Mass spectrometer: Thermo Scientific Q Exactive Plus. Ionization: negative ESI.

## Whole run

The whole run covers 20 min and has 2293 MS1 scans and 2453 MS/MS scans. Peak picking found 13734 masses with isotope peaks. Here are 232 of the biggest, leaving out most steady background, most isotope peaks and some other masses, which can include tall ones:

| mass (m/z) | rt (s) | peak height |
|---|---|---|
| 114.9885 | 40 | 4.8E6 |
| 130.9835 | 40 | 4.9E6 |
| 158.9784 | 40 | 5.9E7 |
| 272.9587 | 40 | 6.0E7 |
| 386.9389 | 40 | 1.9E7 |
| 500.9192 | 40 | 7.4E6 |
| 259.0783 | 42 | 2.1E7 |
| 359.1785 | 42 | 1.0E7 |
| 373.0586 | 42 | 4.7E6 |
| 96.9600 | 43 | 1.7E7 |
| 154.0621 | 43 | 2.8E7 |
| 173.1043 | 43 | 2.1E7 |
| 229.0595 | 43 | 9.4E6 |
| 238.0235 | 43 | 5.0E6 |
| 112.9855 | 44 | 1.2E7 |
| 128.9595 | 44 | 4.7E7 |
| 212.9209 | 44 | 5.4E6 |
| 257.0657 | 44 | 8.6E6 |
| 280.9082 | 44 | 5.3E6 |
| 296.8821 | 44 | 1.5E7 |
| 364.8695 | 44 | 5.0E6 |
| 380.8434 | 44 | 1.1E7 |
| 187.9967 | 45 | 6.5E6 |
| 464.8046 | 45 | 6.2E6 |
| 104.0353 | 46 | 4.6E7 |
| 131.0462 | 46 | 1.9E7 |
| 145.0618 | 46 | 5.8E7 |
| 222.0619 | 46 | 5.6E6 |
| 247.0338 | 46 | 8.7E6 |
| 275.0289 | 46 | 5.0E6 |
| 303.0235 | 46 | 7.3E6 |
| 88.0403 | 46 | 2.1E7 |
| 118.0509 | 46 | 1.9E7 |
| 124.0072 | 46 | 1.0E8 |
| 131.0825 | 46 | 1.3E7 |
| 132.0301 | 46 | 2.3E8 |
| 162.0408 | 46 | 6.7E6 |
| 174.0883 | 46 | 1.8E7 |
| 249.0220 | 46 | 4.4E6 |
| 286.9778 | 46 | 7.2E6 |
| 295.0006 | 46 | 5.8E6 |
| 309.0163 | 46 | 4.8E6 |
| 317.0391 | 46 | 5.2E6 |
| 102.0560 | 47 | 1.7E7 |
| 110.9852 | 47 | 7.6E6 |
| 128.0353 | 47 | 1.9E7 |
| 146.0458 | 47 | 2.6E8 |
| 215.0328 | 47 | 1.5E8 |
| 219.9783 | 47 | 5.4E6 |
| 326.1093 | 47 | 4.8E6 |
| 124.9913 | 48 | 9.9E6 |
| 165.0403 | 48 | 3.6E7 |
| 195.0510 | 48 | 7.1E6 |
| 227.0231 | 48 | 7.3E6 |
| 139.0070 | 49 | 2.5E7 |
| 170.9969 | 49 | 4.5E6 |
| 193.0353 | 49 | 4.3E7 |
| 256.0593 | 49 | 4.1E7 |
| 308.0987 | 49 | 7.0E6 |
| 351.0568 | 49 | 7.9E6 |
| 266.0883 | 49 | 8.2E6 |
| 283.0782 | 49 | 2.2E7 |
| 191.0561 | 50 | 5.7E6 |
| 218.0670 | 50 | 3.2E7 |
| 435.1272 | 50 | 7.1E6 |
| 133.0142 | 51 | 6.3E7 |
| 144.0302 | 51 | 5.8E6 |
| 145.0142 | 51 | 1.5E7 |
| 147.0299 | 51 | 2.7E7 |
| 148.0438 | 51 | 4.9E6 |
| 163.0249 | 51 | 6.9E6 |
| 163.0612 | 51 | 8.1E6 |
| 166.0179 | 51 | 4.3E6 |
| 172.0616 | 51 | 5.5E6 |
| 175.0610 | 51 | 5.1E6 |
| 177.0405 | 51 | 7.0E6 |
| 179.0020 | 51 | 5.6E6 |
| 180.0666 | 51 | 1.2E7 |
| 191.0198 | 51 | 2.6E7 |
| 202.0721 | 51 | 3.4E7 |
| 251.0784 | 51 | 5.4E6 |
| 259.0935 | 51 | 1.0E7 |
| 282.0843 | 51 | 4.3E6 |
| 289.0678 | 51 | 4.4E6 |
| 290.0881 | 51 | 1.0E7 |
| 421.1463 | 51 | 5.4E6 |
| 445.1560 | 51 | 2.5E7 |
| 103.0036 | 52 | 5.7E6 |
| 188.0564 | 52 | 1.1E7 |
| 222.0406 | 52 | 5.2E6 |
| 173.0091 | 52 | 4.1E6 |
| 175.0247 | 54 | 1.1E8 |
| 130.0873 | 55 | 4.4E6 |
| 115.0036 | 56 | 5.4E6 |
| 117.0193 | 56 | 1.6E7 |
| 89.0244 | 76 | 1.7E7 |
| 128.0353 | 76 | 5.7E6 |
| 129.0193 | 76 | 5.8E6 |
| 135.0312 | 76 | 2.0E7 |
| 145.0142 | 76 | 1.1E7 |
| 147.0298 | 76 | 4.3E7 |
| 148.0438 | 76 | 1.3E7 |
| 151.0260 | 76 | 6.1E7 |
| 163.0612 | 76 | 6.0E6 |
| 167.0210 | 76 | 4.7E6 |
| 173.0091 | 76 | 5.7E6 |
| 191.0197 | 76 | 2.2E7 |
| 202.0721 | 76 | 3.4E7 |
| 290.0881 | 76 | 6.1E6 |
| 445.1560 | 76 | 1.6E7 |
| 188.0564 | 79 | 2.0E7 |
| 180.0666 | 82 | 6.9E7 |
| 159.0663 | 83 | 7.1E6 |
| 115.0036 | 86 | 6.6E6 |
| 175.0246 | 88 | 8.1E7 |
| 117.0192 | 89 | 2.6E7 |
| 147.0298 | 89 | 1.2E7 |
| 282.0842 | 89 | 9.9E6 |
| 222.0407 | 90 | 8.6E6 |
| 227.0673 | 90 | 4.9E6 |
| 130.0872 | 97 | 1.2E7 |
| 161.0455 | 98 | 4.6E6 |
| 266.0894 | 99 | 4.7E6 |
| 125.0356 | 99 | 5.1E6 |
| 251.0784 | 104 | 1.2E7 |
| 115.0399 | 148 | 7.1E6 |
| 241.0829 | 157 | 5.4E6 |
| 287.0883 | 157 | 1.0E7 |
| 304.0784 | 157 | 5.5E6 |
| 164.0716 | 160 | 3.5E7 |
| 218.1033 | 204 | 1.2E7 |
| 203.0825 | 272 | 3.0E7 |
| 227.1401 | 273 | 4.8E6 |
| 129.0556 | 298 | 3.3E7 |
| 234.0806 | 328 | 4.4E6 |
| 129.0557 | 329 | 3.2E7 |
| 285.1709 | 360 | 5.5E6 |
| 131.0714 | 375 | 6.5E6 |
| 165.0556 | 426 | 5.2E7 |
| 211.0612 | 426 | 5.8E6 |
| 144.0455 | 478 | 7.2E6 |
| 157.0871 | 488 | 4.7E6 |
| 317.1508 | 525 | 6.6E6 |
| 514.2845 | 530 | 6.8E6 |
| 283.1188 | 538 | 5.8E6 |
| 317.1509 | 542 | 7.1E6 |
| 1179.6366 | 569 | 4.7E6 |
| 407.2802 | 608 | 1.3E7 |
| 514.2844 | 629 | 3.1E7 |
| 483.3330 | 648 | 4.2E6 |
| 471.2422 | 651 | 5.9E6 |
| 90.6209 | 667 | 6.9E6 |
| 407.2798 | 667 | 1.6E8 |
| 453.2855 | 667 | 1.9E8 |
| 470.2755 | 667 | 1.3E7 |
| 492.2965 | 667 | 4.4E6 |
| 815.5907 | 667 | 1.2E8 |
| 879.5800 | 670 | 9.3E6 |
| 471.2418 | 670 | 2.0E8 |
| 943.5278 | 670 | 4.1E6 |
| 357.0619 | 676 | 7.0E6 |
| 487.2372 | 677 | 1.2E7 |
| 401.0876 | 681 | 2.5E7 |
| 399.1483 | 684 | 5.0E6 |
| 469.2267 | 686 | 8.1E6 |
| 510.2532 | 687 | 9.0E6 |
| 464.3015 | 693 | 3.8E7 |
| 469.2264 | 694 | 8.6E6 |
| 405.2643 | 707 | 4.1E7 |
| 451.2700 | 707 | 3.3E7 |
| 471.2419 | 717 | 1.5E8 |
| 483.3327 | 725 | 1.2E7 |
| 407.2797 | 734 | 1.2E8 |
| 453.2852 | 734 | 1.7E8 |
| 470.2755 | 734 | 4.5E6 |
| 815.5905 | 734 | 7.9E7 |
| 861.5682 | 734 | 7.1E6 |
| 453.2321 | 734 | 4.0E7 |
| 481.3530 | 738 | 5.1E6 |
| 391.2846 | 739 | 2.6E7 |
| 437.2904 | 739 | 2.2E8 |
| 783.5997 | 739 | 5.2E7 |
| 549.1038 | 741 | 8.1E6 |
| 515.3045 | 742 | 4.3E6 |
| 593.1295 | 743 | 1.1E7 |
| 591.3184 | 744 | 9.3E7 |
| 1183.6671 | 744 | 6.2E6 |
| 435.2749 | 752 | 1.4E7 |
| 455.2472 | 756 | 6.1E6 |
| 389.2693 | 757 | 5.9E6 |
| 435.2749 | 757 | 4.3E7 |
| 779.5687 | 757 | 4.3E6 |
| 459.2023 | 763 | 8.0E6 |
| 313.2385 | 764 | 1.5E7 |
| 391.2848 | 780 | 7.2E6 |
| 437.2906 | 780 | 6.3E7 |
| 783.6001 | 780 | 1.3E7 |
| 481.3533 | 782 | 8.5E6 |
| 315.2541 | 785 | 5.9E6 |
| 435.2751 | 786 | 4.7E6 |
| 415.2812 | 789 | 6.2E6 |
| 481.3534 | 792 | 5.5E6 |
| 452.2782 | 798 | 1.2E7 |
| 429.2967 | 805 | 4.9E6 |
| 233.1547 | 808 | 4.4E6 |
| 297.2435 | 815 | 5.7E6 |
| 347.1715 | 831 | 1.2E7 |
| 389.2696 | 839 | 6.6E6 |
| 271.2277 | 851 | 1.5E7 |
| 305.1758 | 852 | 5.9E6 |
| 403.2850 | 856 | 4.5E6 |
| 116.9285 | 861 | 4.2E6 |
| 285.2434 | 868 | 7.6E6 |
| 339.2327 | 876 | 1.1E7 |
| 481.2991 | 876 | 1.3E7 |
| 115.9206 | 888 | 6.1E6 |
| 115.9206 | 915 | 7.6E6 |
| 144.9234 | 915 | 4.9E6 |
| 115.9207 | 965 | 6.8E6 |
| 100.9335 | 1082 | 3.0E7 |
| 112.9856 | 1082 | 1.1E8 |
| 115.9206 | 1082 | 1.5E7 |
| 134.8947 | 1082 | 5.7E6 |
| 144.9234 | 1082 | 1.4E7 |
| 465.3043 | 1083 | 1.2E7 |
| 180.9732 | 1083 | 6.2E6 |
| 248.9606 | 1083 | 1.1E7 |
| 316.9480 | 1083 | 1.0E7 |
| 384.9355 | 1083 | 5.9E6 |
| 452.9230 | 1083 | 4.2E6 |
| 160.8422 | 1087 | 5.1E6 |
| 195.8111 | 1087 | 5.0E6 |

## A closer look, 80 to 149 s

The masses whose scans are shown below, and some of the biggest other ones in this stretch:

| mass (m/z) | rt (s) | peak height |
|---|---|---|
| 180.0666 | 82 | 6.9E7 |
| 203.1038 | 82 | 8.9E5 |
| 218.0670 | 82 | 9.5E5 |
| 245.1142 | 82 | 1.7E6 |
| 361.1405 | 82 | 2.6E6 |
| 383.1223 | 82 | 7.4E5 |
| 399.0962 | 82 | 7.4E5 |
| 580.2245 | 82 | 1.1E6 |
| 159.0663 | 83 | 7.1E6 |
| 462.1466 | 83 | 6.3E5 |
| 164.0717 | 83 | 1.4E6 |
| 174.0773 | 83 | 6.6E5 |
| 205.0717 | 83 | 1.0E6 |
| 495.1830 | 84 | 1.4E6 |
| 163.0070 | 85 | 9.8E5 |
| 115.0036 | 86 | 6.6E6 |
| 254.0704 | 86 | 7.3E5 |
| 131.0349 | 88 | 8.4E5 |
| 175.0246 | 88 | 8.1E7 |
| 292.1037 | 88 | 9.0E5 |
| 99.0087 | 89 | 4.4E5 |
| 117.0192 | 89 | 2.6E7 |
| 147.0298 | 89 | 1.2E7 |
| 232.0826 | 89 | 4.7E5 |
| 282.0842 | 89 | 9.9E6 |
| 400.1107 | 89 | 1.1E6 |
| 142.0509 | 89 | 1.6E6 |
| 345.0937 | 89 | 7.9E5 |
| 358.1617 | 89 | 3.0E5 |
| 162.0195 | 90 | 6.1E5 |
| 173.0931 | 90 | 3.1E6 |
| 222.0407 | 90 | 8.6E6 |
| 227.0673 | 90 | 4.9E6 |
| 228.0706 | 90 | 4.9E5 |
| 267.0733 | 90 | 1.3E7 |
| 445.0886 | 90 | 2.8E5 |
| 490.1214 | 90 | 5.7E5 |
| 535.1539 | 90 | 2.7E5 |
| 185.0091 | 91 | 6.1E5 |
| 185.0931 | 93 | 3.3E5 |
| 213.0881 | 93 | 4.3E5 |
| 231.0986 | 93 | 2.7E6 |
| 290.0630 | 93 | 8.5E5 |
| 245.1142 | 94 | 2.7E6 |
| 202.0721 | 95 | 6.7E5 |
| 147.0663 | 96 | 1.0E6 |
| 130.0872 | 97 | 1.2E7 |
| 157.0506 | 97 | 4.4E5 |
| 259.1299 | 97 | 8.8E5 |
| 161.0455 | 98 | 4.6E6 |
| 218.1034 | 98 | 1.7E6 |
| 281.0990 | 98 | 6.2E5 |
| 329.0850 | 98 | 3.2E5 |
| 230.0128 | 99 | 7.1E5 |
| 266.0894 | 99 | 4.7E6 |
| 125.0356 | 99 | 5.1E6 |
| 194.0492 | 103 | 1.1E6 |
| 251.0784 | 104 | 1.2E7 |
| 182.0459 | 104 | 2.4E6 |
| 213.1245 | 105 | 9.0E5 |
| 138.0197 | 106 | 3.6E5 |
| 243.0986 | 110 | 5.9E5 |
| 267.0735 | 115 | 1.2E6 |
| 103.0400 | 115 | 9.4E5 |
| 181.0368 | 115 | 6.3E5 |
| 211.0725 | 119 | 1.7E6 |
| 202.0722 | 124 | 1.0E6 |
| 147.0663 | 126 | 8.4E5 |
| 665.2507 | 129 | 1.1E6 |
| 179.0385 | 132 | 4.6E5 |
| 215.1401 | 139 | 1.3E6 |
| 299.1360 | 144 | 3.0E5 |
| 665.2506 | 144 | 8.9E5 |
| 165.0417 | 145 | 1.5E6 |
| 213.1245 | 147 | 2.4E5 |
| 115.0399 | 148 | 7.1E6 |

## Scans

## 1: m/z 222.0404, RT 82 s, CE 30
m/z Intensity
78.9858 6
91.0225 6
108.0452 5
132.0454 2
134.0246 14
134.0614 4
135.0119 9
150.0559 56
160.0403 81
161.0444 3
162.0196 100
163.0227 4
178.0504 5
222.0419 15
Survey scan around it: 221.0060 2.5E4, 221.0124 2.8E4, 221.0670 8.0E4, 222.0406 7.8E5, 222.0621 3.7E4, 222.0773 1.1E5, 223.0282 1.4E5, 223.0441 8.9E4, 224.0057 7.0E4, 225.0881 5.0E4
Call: Composition C10H8NO5-; not identified further. (p = 1.00).
Annotated peaks:
108.0452: C6H6NO-
134.0246: C7H4NO2- (C3H4O3 lost)
150.0559: C8H8NO2- (C2O3 lost)
160.0403: C9H6NO2- (CH2O3 lost)
178.0504: C9H8NO3- (CO2 lost)
222.0419: precursor

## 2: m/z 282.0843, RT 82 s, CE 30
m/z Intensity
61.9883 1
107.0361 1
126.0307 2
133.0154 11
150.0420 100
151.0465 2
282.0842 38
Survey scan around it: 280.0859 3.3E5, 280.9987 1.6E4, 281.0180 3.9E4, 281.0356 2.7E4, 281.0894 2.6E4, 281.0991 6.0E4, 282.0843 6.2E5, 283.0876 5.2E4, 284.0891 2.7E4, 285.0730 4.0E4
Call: Composition C10H12N5O5-; not identified further. (p = 1.00).
Annotated peaks:
150.0420: C5H4N5O-
282.0842: precursor

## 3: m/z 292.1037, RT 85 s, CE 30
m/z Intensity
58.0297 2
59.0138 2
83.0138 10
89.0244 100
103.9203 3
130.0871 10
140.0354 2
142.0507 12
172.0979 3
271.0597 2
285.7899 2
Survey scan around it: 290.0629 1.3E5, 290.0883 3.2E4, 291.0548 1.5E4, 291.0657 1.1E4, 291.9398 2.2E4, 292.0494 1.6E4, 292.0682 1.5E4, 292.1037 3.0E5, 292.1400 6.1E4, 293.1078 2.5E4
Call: Likely formula C11H19NO8 ([M-H]-, ion C11H18NO8-). (p = 0.99).
Chance of each structure for C11H19NO8 [M-H]-:
N-Acetylmuramic acid, CC(=O)NC(C=O)C(OC(C)C(=O)O)C(O)C(O)CO, p=75%
CC(=O)OC1OC(CO)C(O)C(OC(C)C(=O)O)C1N, p=3%
something else, p=22%
Annotated peaks:
83.0138: C4H3O2-
89.0244: C3H5O3-
130.0871: C6H12NO2-
142.0507: C6H8NO3-

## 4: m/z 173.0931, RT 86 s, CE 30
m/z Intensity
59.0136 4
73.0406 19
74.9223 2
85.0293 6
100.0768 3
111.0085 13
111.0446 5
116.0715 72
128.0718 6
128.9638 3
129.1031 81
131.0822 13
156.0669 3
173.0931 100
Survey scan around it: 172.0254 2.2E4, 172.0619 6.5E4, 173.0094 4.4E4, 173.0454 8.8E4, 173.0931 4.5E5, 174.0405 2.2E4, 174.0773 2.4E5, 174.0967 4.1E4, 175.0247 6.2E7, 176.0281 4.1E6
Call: Composition C7H13N2O3-; not identified further. (p = 1.00). Class: Carboxylic acids and derivatives.
Annotated peaks:
59.0136: C2H3O2-
73.0406: C2H5N2O-
85.0293: C4H5O2- (C3H8N2O lost)
111.0446: C6H7O2- (CH6N2O lost)
116.0715: C5H10NO2- (C2H3NO lost)
128.0718: C6H10NO2- (CH3NO lost)
129.1031: C6H13N2O- (CO2 lost)
131.0822: C5H11N2O2- (C2H2O lost)
173.0931: precursor

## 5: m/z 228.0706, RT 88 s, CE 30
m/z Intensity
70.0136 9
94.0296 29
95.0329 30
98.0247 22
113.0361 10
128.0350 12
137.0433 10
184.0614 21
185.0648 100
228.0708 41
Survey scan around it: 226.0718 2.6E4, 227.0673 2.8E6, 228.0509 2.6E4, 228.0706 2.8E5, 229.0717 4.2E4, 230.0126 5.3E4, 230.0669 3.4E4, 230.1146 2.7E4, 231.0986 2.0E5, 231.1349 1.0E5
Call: Composition C9H11N2O5-; not identified further. What was isolated is the M+1 isotope of that ion.

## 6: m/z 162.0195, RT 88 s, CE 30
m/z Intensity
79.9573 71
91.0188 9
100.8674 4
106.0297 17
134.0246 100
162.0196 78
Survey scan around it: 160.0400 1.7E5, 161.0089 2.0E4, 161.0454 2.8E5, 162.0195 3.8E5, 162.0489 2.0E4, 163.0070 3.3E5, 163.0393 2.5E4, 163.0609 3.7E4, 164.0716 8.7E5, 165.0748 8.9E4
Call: Elutes with scan 1, whose fragments include this mass, so it may be a piece broken off in the ion source. Going by this scan only: Likely formula C8H5NO3 ([M-H]-, ion C8H4NO3-). (p = 0.89).
Annotated peaks:
106.0297: C6H4NO- (C2O2 lost)
134.0246: C7H4NO2- (CO lost)
162.0196: precursor

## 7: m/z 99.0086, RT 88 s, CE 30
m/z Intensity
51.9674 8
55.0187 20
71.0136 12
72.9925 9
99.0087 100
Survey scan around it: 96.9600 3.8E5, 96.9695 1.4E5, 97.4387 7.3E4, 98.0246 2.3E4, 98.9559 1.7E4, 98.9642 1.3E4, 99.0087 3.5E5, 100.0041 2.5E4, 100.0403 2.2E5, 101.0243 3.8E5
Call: Likely formula C4H4O3 ([M-H]-, ion C4H3O3-). (p = 0.92).
Chance of each structure for C4H4O3 [M-H]-:
Succinic anhydride, O=C1CCC(=O)O1, p=24%
4,4-dihydroxycyclobut-2-en-1-one, O=C1C=CC1(O)O, p=5%
5-Hydroxy-2(5H)-furanone, O=C1C=CC(O)O1, p=4%
something else, p=67%
Annotated peaks:
55.0187: C3H3O- (CO2 lost)
71.0136: C3H3O2- (CO lost)
72.9925: C2HO3- (C2H2 lost)
99.0087: precursor

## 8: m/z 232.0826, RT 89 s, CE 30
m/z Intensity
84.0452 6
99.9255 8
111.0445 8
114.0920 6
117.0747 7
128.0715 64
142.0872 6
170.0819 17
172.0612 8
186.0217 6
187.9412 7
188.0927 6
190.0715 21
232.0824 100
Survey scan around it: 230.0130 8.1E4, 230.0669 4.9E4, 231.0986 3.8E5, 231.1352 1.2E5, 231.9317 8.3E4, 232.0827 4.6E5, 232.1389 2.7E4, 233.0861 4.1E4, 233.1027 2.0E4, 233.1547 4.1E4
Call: Composition C9H14NO6-; not identified further. (p = 1.00).
Annotated peaks:
84.0452: C4H6NO-
111.0445: C6H7O2-
114.0920: C6H12NO-
128.0715: C6H10NO2-
142.0872: C7H12NO2- (C2H2O4 lost)
170.0819: C8H12NO3- (CH2O3 lost)
172.0612: C7H10NO4- (C2H4O2 lost)
188.0927: C8H14NO4- (CO2 lost)
190.0715: C7H12NO5- (C2H2O lost)
232.0824: precursor

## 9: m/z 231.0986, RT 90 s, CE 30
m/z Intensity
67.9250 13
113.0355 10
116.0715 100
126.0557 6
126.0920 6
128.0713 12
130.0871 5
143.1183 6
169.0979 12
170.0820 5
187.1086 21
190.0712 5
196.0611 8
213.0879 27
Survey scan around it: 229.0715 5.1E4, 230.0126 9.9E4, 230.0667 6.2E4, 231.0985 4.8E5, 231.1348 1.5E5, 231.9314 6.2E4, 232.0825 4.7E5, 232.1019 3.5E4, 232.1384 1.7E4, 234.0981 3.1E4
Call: Composition C9H15N2O5-; not identified further. (p = 1.00).
Annotated peaks:
113.0355: C4H5N2O2-
116.0715: C5H10NO2-
126.0557: C6H8NO2-
126.0920: C7H12NO-
128.0713: C6H10NO2-
130.0871: C6H12NO2-
143.1183: C7H15N2O- (C2O4 lost)
169.0979: C8H13N2O2- (CH2O3 lost)
170.0820: C8H12NO3- (CH3NO2 lost)
187.1086: C8H15N2O3- (CO2 lost)
190.0712: C7H12NO5- (C2H3N lost)
196.0611: C9H10NO4- (H2O + NH3 lost)
213.0879: C9H13N2O4- (H2O lost)

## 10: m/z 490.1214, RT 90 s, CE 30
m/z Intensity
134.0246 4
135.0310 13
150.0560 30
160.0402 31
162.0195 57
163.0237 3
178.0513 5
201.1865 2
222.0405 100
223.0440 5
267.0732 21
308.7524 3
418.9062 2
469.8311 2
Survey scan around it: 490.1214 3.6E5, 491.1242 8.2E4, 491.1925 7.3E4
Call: No formula scored well. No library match.

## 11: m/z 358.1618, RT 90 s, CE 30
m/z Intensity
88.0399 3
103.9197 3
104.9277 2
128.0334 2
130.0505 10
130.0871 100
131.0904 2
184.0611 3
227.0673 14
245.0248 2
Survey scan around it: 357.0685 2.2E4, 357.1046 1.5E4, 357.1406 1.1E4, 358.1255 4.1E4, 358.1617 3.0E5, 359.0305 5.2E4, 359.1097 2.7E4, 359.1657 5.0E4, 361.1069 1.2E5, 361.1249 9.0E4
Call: Likely formula C15H25N3O7 ([M-H]-, ion C15H24N3O7-). (p = 0.86).
Annotated peaks:
130.0505: C5H8NO3-
130.0871: C6H12NO2-
227.0673: C9H11N2O5-

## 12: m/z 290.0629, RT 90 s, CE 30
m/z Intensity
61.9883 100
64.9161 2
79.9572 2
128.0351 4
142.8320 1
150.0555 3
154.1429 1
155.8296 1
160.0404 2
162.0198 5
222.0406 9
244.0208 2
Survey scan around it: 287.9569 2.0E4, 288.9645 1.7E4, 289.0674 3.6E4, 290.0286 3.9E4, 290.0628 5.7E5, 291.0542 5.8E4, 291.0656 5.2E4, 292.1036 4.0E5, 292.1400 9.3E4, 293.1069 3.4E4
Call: The ion is best explained as C9H12N3O8-.

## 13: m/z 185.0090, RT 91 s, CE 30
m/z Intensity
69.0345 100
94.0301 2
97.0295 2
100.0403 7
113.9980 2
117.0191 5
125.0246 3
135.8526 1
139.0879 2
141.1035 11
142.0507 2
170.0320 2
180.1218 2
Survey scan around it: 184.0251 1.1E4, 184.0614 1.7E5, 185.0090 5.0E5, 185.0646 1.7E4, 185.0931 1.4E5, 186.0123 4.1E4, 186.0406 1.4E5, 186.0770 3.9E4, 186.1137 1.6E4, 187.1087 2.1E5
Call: Composition C7H5O6-; not identified further. (p = 0.99).
Annotated peaks:
69.0345: C4H5O-

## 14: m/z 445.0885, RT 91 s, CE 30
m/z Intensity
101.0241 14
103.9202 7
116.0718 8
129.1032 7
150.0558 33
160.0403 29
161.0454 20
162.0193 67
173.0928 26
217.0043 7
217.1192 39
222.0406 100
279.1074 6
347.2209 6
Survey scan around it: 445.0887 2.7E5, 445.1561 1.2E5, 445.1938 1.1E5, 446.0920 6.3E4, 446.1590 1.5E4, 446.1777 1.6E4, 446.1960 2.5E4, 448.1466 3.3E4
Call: Ion formula probably C20H17N2O10-. Another ion of the same compound would help confirm this. (p = 0.69).
Annotated peaks:
101.0241: C4H5O3-
150.0558: C8H8NO2-
160.0403: C9H6NO2-
161.0454: C6H9O5-
222.0406: C10H8NO5-

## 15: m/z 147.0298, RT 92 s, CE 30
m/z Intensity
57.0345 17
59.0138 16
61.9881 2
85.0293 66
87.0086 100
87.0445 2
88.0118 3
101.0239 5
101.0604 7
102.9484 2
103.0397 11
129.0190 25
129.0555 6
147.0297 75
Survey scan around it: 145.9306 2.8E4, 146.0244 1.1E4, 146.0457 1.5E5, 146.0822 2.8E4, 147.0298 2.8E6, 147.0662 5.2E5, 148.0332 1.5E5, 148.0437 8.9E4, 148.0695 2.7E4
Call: Composition C5H7O5-; not identified further. (p = 1.00).
Annotated peaks:
57.0345: C3H5O- (C2H2O4 lost)
59.0138: C2H3O2- (C3H4O3 lost)
85.0293: C4H5O2- (CH2O3 lost)
87.0086: C3H3O3- (C2H4O2 lost)
101.0239: C4H5O3- (CH2O2 lost)
103.0397: C4H7O3- (CO2 lost)
129.0190: C5H5O4- (H2O lost)
147.0297: precursor

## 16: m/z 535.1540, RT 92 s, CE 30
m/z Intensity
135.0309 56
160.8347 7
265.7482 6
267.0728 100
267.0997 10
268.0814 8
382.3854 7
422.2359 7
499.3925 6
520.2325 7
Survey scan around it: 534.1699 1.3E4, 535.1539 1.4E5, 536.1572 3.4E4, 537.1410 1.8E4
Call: Composition C20H23N8O10-; not identified further. (p = 0.99).
Annotated peaks:
135.0309: C5H3N4O-
267.0728: C10H11N4O5-
267.0997: C13H11N6O-
268.0814: C12H14NO6-

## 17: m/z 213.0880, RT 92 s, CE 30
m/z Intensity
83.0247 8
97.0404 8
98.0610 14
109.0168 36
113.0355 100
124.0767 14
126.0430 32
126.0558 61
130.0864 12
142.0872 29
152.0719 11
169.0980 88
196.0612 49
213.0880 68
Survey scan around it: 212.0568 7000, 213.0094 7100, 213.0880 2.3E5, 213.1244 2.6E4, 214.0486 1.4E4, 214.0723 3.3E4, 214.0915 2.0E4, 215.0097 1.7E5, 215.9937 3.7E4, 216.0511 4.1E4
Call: Comes out with scan 9, whose fragments include this mass, so it may be a piece formed before the scan. Without that clue: Composition C9H13N2O4-; not identified further. (p = 0.98). Class: Carboxylic acids and derivatives.
Annotated peaks:
83.0247: C3H3N2O-
97.0404: C4H5N2O-
98.0610: C5H8NO-
109.0168: C5H3NO2-•
113.0355: C4H5N2O2-
124.0767: C7H10NO- (C2H3NO3 lost)
126.0430: C5H6N2O2-•
126.0558: C6H8NO2- (C3H5NO2 lost)
130.0864: C6H12NO2- (C3HNO2 lost)
142.0872: C7H12NO2- (C2HNO2 lost)
152.0719: C8H10NO2- (CH3NO2 lost)
169.0980: C8H13N2O2- (CO2 lost)
196.0612: C9H10NO4- (NH3 lost)
213.0880: precursor

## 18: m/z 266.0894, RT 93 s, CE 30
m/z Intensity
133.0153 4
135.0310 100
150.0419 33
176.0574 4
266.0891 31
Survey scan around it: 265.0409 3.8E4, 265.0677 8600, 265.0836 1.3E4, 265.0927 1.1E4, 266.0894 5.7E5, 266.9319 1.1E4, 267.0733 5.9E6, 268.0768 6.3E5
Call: Composition C10H12N5O4-; not identified further. (p = 1.00).
Annotated peaks:
135.0310: C5H3N4O-
150.0419: C5H4N5O-
266.0891: precursor

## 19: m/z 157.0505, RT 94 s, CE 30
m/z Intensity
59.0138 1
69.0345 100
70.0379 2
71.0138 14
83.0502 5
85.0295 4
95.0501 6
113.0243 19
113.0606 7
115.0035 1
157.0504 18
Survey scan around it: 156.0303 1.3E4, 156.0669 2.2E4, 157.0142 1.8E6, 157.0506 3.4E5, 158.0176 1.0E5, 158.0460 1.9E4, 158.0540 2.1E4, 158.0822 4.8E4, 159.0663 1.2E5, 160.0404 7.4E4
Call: Composition C7H9O4-; not identified further. (p = 1.00).
Annotated peaks:
69.0345: C4H5O- (C3H4O3 lost)
71.0138: C3H3O2- (C4H6O2 lost)
83.0502: C5H7O- (C2H2O3 lost)
85.0295: C4H5O2- (C3H4O2 lost)
95.0501: C6H7O- (CH2O3 lost)
113.0243: C5H5O3- (C2H4O lost)
113.0606: C6H9O2- (CO2 lost)
157.0504: precursor

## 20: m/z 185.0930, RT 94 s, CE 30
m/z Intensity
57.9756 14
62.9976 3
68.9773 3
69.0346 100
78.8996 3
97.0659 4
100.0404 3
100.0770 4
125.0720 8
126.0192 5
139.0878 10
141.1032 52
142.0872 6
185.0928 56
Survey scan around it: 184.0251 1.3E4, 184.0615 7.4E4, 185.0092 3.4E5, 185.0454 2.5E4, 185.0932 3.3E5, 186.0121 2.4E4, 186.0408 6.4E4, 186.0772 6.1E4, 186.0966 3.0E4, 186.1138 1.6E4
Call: Composition C8H13N2O3-; not identified further. (p = 0.99).
Annotated peaks:
69.0346: C4H5O-
97.0659: C6H9O- (C2H4N2O2 lost)
100.0770: C5H10NO- (C3H3NO2 lost)
125.0720: C6H9N2O- (C2H4O2 lost)
126.0192: C5H4NO3- (C3H9N lost)
139.0878: C7H11N2O- (CH2O2 lost)
141.1032: C7H13N2O- (CO2 lost)
142.0872: C7H12NO2- (HNCO lost)
185.0928: precursor

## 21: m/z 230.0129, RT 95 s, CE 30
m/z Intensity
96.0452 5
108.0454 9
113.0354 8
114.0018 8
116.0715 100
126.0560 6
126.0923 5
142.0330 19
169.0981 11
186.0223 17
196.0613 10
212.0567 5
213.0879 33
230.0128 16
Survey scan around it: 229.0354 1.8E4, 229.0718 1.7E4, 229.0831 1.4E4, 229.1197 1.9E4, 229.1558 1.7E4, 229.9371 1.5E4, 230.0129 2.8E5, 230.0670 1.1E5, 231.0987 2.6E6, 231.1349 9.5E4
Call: Composition C8H8NO5S-; not identified further. A better scan would help confirm this. Some main peaks are unassigned, so the spectrum may be mixed.

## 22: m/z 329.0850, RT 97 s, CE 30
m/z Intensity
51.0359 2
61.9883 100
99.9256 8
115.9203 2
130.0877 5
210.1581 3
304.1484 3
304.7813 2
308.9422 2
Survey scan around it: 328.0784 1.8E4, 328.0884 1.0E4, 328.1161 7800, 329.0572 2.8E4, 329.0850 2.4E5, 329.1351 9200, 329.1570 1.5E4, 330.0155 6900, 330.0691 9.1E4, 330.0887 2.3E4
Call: No formula scored well. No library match.

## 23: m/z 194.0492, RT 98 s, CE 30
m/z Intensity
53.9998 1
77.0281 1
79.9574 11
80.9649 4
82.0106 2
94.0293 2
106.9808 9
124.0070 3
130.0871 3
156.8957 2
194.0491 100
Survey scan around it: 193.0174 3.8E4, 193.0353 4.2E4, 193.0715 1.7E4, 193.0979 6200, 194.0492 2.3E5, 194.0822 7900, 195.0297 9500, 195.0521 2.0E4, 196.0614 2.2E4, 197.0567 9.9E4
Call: Composition C6H12NO4S-; not identified further. (p = 1.00).
Annotated peaks:
80.9649: HO3S-
94.0293: C5H4NO-
106.9808: C2H3O3S- (C4H9NO lost)
124.0070: C2H6NO3S- (C4H6O lost)
130.0871: C6H12NO2- (O2S lost)
194.0491: precursor

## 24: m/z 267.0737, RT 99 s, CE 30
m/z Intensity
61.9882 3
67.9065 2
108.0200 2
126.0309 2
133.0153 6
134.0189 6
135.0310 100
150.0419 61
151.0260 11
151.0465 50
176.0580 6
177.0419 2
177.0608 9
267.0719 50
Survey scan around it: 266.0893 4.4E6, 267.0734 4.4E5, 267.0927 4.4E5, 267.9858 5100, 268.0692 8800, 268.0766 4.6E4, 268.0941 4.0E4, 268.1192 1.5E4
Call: [M-H]- of C10H12N4O5; a weak lead is Inosine, O=c1nc[nH]c2c1ncn2C1OC(CO)C(O)C1O or something close to it. (p = 0.65) The spectrum may be mixed.
Chance of each structure for C10H12N4O5 [M-H]-:
Inosine, O=c1nc[nH]c2c1ncn2C1OC(CO)C(O)C1O, p=48%
O=C1N=CN=C2C1C=NN2C1OC(CO)C(O)C1O, p=8%
2-(hydroxymethyl)-5-(2-hydroxypurin-9-yl)oxolane-3,4-diol, O=c1nc2c(c[nH]1)ncn2C1OC(CO)C(O)C1O, p=6%
2-(hydroxymethyl)-5-(7H-purin-6-yloxy)oxolane-3,4-diol, OCC1OC(Oc2ncnc3nc[nH]c23)C(O)C1O, p=4%
2-(6-hydroxypurin-9-yl)oxane-3,4,5-triol, Oc1ncnc2c1ncn2C1OCC(O)C(O)C1O, p=4%
something else, p=30%
Annotated peaks:
135.0310: C5H3N4O-
151.0260: C5H3N4O2-
267.0719: precursor

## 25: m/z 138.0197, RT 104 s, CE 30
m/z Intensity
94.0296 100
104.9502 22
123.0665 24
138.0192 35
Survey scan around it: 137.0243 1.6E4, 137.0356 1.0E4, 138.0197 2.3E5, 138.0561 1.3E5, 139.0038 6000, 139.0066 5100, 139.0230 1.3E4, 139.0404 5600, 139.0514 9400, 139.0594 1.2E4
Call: Likely formula C6H5NO3 ([M-H]-, ion C6H4NO3-). (p = 0.92).
Chance of each structure for C6H5NO3 [M-H]-:
6-hydroxynicotinate, O=C(O)c1ccc(=O)[nH]c1, p=36%
3-hydroxypicolinic acid, O=C(O)c1ncccc1O, p=10%
2-oxo-1H-pyridine-3-carboxylic acid, O=C(O)c1ccc[nH]c1=O, p=6%
something else, p=48%
Annotated peaks:
94.0296: C5H4NO- (CO2 lost)
138.0192: precursor

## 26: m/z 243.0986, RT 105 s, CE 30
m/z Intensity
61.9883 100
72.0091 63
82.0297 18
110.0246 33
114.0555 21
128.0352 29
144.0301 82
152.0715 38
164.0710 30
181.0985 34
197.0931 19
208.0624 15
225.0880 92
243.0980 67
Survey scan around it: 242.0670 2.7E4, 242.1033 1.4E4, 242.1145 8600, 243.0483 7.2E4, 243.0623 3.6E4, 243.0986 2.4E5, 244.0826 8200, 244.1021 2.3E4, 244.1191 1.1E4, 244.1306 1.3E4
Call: Composition C10H15N2O5-; not identified further. (p = 0.99). Class: Carboxylic acids and derivatives.
Annotated peaks:
72.0091: C2H2NO2-
82.0297: C4H4NO-
110.0246: C5H4NO2-
114.0555: C5H8NO2-
128.0352: C5H6NO3-
144.0301: C5H6NO4- (C5H9NO lost)
152.0715: C8H10NO2- (C2H5NO3 lost)
164.0710: C9H10NO2- (CH5NO3 lost)
181.0985: C9H13N2O2- (CH2O3 lost)
197.0931: C9H13N2O3- (CH2O2 lost)
225.0880: C10H13N2O4- (H2O lost)
243.0980: precursor

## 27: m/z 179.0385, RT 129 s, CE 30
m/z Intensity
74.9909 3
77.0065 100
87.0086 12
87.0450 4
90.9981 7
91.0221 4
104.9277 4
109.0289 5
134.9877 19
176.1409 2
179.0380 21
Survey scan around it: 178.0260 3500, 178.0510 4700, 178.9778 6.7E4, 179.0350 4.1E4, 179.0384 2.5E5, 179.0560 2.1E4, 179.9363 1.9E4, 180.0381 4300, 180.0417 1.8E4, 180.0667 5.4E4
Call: Likely formula C6H12O4S ([M-H]-, ion C6H11O4S-). (p = 0.98).
Chance of each structure for C6H12O4S [M-H]-:
2-hydroxy-3-(2-hydroxyethylsulfanyl)-2-methylpropanoic acid, CC(O)(CSCCO)C(=O)O, p=14%
2-hydroxy-4-(2-hydroxyethylsulfanyl)butanoic acid, O=C(O)C(O)CCSCCO, p=12%
O=C(O)C(O)CSCCCO (in silico), p=5%
something else, p=69%
Annotated peaks:
77.0065: C2H5OS-
87.0086: C3H3O3- (C3H8OS lost)
91.0221: C3H7OS- (C3H4O3 lost)
109.0289: C6H5O2-
179.0380: precursor

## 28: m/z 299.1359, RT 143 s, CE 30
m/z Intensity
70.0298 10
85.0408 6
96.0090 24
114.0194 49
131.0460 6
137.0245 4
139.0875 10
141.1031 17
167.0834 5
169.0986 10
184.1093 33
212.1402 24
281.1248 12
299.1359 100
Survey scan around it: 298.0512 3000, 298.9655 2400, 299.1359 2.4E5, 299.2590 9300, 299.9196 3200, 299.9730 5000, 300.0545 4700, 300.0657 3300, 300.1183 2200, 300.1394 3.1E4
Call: Likely formula C12H20N4O5 ([M-H]-, ion C12H19N4O5-). (p = 1.00).
Annotated peaks:
70.0298: C3H4NO-
85.0408: C3H5N2O-
96.0090: C4H2NO2-
114.0194: C4H4NO3-
131.0460: C4H7N2O3-
137.0245: C7H5O3-
139.0875: C7H11N2O-
141.1031: C7H13N2O-
169.0986: C8H13N2O2-
184.1093: C8H14N3O2-
212.1402: C10H18N3O2- (C2HNO3 lost)
281.1248: C12H17N4O4- (H2O lost)
299.1359: precursor

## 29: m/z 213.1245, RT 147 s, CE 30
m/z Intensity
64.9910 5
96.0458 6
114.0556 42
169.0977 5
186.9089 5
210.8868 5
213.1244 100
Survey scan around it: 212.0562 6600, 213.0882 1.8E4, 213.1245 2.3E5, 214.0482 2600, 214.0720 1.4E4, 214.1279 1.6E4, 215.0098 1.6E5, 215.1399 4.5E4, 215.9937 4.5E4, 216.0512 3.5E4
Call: Likely formula C10H18N2O3 ([M-H]-, ion C10H17N2O3-). (p = 0.95).
Chance of each structure for C10H18N2O3 [M-H]-:
Valylproline, CC(C)C(N)C(=O)N1CCCC1C(=O)O, p=25%
something else, p=75%
Annotated peaks:
96.0458: C5H6NO-
114.0556: C5H8NO2- (C5H9NO lost)
169.0977: C8H13N2O2- (C2H4O lost)
213.1244: precursor

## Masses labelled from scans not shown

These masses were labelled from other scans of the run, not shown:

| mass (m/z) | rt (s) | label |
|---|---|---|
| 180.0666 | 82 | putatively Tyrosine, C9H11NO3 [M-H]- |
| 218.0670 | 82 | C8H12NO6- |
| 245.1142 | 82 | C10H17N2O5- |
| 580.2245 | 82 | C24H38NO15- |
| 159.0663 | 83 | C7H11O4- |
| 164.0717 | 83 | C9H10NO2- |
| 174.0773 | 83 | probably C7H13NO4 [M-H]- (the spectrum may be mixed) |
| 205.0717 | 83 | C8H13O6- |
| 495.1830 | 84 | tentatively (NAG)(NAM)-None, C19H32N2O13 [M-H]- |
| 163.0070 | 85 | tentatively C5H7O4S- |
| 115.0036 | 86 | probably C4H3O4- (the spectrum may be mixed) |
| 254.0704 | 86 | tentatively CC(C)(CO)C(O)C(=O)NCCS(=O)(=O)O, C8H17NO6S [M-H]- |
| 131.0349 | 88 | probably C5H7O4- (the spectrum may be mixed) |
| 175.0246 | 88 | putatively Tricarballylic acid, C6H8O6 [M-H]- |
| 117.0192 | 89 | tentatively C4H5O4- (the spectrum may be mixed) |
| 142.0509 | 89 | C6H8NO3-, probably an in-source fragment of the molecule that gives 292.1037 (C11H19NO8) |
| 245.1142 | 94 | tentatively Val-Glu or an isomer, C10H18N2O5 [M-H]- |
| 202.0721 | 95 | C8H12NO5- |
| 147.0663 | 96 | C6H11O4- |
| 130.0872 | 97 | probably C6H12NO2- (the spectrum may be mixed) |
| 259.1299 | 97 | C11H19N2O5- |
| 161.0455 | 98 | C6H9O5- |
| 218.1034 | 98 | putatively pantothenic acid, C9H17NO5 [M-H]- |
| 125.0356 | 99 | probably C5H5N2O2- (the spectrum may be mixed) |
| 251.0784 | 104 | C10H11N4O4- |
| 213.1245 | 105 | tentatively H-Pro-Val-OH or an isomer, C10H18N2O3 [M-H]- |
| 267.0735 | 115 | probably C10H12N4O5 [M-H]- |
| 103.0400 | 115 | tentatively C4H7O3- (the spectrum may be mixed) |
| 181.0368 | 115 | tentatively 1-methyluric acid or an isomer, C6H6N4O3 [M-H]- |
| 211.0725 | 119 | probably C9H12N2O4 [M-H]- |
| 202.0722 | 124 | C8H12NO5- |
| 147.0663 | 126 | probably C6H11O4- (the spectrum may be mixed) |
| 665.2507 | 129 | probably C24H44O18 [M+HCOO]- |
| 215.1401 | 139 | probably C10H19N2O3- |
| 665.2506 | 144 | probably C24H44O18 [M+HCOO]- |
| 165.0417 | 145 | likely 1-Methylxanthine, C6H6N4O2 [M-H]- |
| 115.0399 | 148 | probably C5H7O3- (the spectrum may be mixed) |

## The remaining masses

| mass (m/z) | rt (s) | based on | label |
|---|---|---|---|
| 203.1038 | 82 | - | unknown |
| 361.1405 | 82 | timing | probably [2M-H]- of the molecule that gives 180.0666 (putatively Tyrosine) |
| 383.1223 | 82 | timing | probably [2M+Na-2H]- of the molecule that gives 180.0666 (putatively Tyrosine) |
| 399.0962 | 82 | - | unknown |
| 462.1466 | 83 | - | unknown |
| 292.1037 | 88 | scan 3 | probably C11H19NO8 [M-H]- |
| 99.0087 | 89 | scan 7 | probably C4H4O3 [M-H]- |
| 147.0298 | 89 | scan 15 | C5H7O5- |
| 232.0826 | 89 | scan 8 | C9H14NO6- |
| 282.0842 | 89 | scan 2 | C10H12N5O5- |
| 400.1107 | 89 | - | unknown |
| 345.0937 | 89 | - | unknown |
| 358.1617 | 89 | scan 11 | probably C15H25N3O7 [M-H]- |
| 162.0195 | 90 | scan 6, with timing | C8H4NO3-, probably an in-source fragment of the molecule that gives 222.0407 (C10H8NO5-) |
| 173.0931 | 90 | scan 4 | C7H13N2O3- |
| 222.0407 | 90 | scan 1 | C10H8NO5- |
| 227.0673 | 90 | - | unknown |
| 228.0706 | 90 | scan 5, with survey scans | probably an isotope peak of 227.0673 |
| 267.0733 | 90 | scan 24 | tentatively Inosine or an isomer, C10H12N4O5 [M-H]- (the spectrum may be mixed) |
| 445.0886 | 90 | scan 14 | tentatively C20H17N2O10- |
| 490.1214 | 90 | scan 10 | unknown |
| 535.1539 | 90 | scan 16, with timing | probably [2M-H]- of the molecule that gives 267.0733 (tentatively Inosine or an isomer) |
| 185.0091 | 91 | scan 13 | C7H5O6- |
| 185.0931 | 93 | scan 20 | C8H13N2O3- |
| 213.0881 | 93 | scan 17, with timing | C9H13N2O4-, probably an in-source fragment of the molecule that gives 231.0986 (C9H15N2O5-) |
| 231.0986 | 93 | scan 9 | C9H15N2O5- |
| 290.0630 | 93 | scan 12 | C9H12N3O8- |
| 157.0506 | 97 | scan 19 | C7H9O4- |
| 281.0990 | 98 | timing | probably [M+NO3]- of the molecule that gives 218.1034 (putatively pantothenic acid) |
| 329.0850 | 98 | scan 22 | unknown |
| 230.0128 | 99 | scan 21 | probably C8H8NO5S- (the spectrum may be mixed) |
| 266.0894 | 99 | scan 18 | C10H12N5O4- |
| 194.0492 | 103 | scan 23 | C6H12NO4S- |
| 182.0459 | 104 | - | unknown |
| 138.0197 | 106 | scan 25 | probably C6H5NO3 [M-H]- |
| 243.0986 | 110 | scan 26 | C10H15N2O5- |
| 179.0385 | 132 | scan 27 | probably C6H12O4S [M-H]- |
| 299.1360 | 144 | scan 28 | probably C12H20N4O5 [M-H]- |
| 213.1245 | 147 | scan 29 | probably C10H18N2O3 [M-H]- |

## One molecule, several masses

- At 82 s, 3 masses probably come from one molecule, putatively Tyrosine (C9H11NO3): 180.0666 [M-H]-, 361.1405 [2M-H]- and 383.1223 [2M+Na-2H]-.
- At 88 s, 2 masses probably come from one molecule, C11H19NO8: 292.1037 [M-H]- and 142.0509 fragment.
- At 90 s, 2 masses probably come from one molecule, tentatively Inosine or an isomer (C10H12N4O5): 267.0733 [M-H]- and 535.1539 [2M-H]-.
- At 98 s, 2 masses probably come from one molecule, putatively pantothenic acid (C9H17NO5): 218.1034 [M-H]- and 281.0990 [M+NO3]-.